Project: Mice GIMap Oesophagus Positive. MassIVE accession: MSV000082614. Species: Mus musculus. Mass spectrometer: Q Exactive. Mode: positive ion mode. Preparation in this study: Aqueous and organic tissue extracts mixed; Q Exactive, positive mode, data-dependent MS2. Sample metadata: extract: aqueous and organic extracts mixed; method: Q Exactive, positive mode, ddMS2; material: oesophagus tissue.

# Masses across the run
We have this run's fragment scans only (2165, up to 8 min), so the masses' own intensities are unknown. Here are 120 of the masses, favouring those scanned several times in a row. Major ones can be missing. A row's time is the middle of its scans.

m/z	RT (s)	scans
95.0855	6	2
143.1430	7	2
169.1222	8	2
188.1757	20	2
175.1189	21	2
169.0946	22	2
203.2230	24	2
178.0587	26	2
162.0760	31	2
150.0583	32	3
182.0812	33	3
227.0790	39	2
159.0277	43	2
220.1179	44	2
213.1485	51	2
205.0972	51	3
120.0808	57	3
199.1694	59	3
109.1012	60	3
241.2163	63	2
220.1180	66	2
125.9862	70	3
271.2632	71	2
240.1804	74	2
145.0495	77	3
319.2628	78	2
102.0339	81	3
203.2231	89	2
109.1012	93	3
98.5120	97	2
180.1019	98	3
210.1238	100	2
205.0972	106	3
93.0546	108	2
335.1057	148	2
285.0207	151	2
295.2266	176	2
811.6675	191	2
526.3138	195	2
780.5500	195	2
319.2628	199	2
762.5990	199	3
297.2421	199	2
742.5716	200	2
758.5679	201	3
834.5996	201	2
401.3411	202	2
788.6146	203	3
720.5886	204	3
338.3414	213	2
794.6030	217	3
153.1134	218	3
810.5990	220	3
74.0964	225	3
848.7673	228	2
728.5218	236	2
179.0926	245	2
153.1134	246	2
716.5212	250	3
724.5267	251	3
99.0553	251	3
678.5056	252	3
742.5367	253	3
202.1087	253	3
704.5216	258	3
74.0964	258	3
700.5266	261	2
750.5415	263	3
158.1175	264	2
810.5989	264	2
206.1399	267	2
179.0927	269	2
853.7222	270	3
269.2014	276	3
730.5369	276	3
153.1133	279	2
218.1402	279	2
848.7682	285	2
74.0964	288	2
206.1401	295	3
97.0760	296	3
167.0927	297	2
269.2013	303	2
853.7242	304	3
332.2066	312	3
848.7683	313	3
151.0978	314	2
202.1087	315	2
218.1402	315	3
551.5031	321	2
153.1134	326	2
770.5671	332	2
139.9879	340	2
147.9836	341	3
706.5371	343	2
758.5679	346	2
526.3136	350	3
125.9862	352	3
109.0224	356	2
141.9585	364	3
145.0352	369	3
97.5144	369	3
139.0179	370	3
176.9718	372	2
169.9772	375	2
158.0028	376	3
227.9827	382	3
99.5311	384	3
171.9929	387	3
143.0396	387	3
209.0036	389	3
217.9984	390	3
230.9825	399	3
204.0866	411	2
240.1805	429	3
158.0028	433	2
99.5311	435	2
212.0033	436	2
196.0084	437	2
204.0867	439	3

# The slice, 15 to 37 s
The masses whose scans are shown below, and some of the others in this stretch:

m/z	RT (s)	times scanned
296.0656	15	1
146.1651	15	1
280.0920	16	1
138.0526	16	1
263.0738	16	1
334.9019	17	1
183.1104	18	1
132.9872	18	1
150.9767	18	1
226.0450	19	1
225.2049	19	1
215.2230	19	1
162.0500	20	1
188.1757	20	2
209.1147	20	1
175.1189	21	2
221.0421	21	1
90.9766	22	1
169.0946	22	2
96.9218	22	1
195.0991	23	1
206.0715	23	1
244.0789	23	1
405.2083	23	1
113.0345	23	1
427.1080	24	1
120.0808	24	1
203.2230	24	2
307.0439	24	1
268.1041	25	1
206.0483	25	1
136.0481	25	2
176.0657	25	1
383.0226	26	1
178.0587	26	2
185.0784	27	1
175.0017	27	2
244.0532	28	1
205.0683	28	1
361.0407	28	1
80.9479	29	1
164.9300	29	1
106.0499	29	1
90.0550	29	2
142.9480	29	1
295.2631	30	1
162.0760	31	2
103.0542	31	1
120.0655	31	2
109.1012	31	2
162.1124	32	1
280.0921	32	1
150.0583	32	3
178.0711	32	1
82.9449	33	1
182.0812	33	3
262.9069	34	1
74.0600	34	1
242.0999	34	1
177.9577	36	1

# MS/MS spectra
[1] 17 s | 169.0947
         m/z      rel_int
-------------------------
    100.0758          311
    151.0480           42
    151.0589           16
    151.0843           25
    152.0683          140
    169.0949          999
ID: Likely formula C6H14N2O2 ([M+Na]+, ion C6H14N2NaO2+). Estimated probability 0.84.
Fragment ions: 169.0949: C6H14N2NaO2+ precursor | 152.0683: C6H11NNaO2+ | 151.0843: C6H12N2NaO+ | 100.0758: C5H10NO+

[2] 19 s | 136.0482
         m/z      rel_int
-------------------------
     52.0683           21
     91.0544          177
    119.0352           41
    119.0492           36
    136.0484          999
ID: The ion is C4H7N3NaO+. This ion alone may not settle the call.

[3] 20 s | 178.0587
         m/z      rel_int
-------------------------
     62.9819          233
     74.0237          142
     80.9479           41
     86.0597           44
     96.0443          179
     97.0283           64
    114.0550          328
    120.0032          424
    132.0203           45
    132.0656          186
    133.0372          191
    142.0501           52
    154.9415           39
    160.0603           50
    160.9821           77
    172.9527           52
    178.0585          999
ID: The ion is C6H9N3NaO2+. A better scan would help confirm this.

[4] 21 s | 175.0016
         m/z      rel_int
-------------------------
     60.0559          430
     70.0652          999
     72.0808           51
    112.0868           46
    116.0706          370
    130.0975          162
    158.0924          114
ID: No confident match or formula.

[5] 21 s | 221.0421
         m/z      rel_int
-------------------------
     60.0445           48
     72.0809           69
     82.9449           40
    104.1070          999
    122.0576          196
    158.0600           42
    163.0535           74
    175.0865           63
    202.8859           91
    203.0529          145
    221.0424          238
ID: Fragments with one fitting formula: 72.0809 C4H10N+.

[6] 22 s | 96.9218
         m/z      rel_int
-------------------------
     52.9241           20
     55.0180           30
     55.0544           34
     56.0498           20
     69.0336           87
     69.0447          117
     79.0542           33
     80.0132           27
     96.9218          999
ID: No annotation.

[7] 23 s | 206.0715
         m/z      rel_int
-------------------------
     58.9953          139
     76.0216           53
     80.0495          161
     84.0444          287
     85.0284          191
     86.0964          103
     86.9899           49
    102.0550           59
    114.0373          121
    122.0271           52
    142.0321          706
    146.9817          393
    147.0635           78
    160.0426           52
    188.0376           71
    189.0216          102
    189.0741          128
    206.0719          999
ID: Fragments with one fitting formula: 80.0495 C5H6N+.

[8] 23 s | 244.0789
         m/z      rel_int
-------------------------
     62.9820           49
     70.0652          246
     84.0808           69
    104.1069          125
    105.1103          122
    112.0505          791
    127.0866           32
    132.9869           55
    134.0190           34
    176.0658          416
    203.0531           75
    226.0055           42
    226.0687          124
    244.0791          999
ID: Likely formula C8H15NO6 ([M+Na]+, ion C8H15NNaO6+).

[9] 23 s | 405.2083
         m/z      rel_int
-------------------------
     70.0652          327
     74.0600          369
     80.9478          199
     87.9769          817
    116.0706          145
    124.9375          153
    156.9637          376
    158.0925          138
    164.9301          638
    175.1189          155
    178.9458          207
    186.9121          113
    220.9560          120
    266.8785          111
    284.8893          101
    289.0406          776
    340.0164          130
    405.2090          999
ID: Fragments with one fitting formula: 158.0925 C6H12N3O2+, 116.0706 C5H10NO2+, 74.0600 C3H8NO+, 70.0652 C4H8N+.

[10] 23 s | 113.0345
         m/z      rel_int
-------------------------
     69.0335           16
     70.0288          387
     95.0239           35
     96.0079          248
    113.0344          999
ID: Likely Uracil, O=c1cc[nH]c(=O)[nH]1 (C4H4N2O2, [M+H]+). Estimated probability 0.80.
Ranked candidates for C4H4N2O2 [M+H]+: Uracil, O=c1cc[nH]c(=O)[nH]1 0.80 | none of these 0.20
Fragment ions: 113.0344: C4H5N2O2+ precursor | 96.0079: C4H2NO2+ | 95.0239: C4H3N2O+ | 70.0288: C3H4NO+

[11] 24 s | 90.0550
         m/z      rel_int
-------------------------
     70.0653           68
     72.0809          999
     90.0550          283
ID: The ion is C3H8NO2+. Much of the strong signal is not assigned to this ion.

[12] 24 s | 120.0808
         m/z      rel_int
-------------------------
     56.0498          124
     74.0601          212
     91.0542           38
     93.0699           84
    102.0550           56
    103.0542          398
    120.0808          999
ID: The ion is C8H10N+. Estimated probability 1.00.
Fragment ions: 120.0808: C8H10N+ precursor | 103.0542: C8H7+ | 93.0699: C7H9+ | 91.0542: C7H7+ | 56.0498: C3H6N+

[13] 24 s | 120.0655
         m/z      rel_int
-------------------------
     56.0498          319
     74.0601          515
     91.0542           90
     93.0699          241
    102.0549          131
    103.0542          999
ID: The ion is C4H10NO3+.

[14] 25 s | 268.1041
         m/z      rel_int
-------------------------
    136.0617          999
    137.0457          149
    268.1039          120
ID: Likely formula C10H13N5O4 ([M+H]+, ion C10H14N5O4+). Estimated probability 0.83.
Ranked candidates for C10H13N5O4 [M+H]+: Adenosine, Nc1ncnc2c1ncn2C1OC(CO)C(O)C1O 0.32 | 2-(6-aminopurin-9-yl)-5-methoxyoxolane-3,4-diol, COC1OC(n2cnc3c(N)ncnc32)C(O)C1O 0.05 | 2-(hydroxymethyl)-5-(2-imino-1H-purin-9-yl)oxolane-3,4-diol, N=c1nc2c(c[nH]1)ncn2C1OC(CO)C(O)C1O 0.05 | 2-(6-aminopurin-9-yl)oxane-3,4,5-triol, Nc1ncnc2c1ncn2C1OCC(O)C(O)C1O 0.03 | none of these 0.55
Fragment ions: 268.1039: C10H14N5O4+ precursor | 137.0457: C5H5N4O+ | 136.0617: C5H6N5+

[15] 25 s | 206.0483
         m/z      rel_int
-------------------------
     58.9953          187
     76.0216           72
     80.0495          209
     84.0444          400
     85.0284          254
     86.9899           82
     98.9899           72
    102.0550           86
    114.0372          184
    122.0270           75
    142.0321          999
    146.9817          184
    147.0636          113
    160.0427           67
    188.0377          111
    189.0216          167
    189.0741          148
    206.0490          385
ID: Likely formula C7H11NO4S ([M+H]+, ion C7H12NO4S+). Estimated probability 0.90.
Ranked candidates for C7H11NO4S [M+H]+: 4-[[(1R)-1-carboxy-2-sulfanylethyl]amino]but-2-enoic acid, O=C(O)C=CCNC(CS)C(=O)O 0.17 | O=C(O)CCC1NC(C(=O)O)CS1 (in silico) 0.13 | 4-[(2R)-2-amino-2-carboxyethyl]sulfanylbut-2-enoic acid, NC(CSCC=CC(=O)O)C(=O)O 0.04 | none of these 0.66
Fragment ions: 206.0490: C7H12NO4S+ precursor | 189.0216: C7H9O4S+ | 188.0377: C7H10NO3S+ | 160.0427: C6H10NO2S+ | 142.0321: C6H8NOS+ | 122.0270: C3H8NO2S+ | 114.0372: C5H8NS+ | 102.0550: C4H8NO2+ | 98.9899: C4H3OS+ | 86.9899: C3H3OS+ | 85.0284: C4H5O2+ | 84.0444: C4H6NO+ | 80.0495: C5H6N+ | 76.0216: C2H6NS+ | 58.9953: C2H3S+

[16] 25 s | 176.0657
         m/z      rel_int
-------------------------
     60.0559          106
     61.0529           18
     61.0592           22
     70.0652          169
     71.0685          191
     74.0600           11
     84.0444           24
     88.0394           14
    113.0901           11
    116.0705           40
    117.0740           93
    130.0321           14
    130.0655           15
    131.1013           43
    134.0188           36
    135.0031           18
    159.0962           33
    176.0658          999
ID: Precursor loses C3H6 to 134.0188. Fragments with one fitting formula: 88.0394 C3H6NO2+, 74.0600 C3H8NO+.

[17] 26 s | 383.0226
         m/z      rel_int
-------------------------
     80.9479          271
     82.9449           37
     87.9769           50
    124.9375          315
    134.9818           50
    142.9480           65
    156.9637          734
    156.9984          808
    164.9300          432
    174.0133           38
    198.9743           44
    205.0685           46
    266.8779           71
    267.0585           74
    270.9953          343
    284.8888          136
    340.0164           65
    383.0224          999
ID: Likely inorganic or metal-containing ion. Estimated probability 0.65.

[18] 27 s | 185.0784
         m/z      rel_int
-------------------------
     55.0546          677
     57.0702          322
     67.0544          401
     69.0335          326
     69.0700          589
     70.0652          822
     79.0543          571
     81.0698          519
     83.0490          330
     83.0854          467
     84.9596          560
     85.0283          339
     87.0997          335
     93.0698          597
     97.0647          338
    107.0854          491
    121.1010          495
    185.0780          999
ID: Fragments with one fitting formula: 83.0854 C6H11+, 69.0700 C5H9+, 57.0702 C4H9+, 55.0546 C4H7+.

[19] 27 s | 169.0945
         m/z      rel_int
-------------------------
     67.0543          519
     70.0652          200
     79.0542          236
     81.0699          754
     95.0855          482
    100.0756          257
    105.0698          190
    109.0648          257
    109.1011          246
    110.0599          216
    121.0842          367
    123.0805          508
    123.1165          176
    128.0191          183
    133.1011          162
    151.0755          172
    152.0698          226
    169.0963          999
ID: Fragments with one fitting formula: 100.0756 C5H10NO+, 70.0652 C4H8N+.

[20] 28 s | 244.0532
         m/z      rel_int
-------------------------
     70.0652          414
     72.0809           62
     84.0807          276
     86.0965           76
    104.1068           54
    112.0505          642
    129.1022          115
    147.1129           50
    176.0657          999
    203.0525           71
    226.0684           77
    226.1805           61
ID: Fragments with one fitting formula: 112.0505 C4H6N3O+.

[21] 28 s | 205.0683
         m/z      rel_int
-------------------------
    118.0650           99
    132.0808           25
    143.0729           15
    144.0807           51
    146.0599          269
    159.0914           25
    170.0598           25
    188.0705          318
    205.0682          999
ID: Best ion formula, uncertain: C6H14NaO6+.

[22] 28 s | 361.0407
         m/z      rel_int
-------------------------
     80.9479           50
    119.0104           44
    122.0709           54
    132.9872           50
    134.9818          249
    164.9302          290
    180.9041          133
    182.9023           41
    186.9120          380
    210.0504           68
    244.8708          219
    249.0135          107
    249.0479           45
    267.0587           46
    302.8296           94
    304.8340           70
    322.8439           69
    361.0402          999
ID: Best ion formula, uncertain: C10H15N2NaO9P+.

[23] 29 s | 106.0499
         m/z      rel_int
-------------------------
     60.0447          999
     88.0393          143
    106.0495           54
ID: C3H7NO3, seen as [M+H]+; assigned to SERINE, NC(CO)C(=O)O. Estimated probability 0.92.
Ranked candidates for C3H7NO3 [M+H]+: SERINE, NC(CO)C(=O)O 0.92 | none of these 0.08
Fragment ions: 106.0495: C3H8NO3+ precursor | 88.0393: C3H6NO2+ | 60.0447: C2H6NO+

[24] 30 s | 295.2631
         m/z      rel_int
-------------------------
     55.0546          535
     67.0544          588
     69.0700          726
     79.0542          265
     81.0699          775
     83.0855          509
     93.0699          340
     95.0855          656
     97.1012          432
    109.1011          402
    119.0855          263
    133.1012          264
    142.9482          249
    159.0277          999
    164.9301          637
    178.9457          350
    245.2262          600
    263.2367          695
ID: Precursor loses CH4O to 263.2367. Fragments with one fitting formula: 109.1011 C8H13+, 97.1012 C7H13+, 95.0855 C7H11+, 93.0699 C7H9+, 83.0855 C6H11+, 81.0699 C6H9+, 79.0542 C6H7+, 69.0700 C5H9+, 67.0544 C5H7+, 55.0546 C4H7+.

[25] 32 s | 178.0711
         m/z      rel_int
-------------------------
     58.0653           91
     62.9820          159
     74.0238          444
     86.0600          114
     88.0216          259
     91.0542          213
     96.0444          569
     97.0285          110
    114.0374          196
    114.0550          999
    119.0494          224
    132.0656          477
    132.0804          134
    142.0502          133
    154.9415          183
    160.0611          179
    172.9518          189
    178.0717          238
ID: Likely formula C6H11NO5 ([M+H]+, ion C6H12NO5+). Estimated probability 0.91.
Ranked candidates for C6H11NO5 [M+H]+: 4-Hydroxy-4-methylglutamate, CC(O)(CC(N)C(=O)O)C(=O)O 0.09 | NC(CC(=O)C(O)CO)C(=O)O (in silico) 0.04 | none of these 0.87
Fragment ions: 178.0717: C6H12NO5+ precursor | 160.0611: C6H10NO4+ | 142.0502: C6H8NO3+ | 132.0656: C5H10NO3+ | 114.0550: C5H8NO2+ | 97.0285: C5H5O2+ | 96.0444: C5H6NO+ | 86.0600: C4H8NO+ | 74.0238: C2H4NO2+ | 58.0653: C3H8N+

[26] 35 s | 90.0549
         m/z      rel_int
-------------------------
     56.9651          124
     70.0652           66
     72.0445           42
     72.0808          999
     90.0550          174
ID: The ion is C3H8NO2+. May be an in-source fragment. Much of the strong signal is not assigned to this ion.

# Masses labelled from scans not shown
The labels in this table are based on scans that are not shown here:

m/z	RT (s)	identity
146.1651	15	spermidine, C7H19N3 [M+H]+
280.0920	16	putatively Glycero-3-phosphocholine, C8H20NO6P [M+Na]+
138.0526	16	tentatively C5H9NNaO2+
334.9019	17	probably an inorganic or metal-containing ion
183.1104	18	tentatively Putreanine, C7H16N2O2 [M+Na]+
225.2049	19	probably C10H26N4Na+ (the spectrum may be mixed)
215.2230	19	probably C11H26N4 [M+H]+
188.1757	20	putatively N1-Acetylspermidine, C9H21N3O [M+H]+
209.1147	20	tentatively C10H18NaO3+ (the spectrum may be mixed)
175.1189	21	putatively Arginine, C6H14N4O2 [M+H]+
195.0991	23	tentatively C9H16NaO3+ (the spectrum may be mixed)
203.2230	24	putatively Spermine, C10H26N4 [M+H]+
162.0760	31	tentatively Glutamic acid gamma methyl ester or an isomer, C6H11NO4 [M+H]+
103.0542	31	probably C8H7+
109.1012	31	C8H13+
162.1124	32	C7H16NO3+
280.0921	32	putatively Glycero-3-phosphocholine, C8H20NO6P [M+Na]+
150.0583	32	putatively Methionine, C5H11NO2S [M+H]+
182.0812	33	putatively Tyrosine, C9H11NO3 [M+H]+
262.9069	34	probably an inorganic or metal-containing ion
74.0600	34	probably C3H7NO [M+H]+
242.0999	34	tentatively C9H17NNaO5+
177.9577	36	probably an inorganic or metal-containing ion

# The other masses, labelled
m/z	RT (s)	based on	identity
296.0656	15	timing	probably [M+K]+ of the molecule that gives 280.0920 (putatively Glycero-3-phosphocholine)
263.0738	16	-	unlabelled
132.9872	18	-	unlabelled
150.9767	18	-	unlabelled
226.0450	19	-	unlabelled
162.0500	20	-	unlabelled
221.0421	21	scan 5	unlabelled
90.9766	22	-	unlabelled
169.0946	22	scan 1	probably C6H14N2O2 [M+Na]+
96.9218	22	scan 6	unlabelled
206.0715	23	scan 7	unlabelled
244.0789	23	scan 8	probably C8H15NO6 [M+Na]+
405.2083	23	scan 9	unlabelled
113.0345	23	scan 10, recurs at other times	likely Uracil, C4H4N2O2 [M+H]+ (perhaps background, or a peak's tail)
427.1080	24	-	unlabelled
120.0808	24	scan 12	C8H10N+
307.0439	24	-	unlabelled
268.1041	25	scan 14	probably C10H13N5O4 [M+H]+
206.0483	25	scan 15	probably C7H11NO4S [M+H]+
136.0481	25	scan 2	probably C4H7N3NaO+
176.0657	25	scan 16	unlabelled
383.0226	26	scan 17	probably an inorganic or metal-containing ion
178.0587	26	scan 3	probably C6H9N3NaO2+
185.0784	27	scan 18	unlabelled
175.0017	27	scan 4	unlabelled
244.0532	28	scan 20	unlabelled
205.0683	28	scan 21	tentatively C6H14NaO6+
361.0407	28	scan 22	tentatively C10H15N2NaO9P+
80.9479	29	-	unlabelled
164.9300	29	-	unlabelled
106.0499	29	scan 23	SERINE, C3H7NO3 [M+H]+
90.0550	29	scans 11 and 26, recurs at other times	probably C3H8NO2+ (the spectrum may be mixed) (perhaps background, or a peak's tail)
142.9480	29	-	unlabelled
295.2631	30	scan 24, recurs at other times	unlabelled (perhaps background, or a peak's tail)
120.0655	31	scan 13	probably C4H10NO3+
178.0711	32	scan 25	probably C6H11NO5 [M+H]+
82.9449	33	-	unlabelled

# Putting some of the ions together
- At 16 s, 2 masses probably come from one molecule, putatively Glycero-3-phosphocholine (C8H20NO6P): 280.0920 [M+Na]+ and 296.0656 [M+K]+.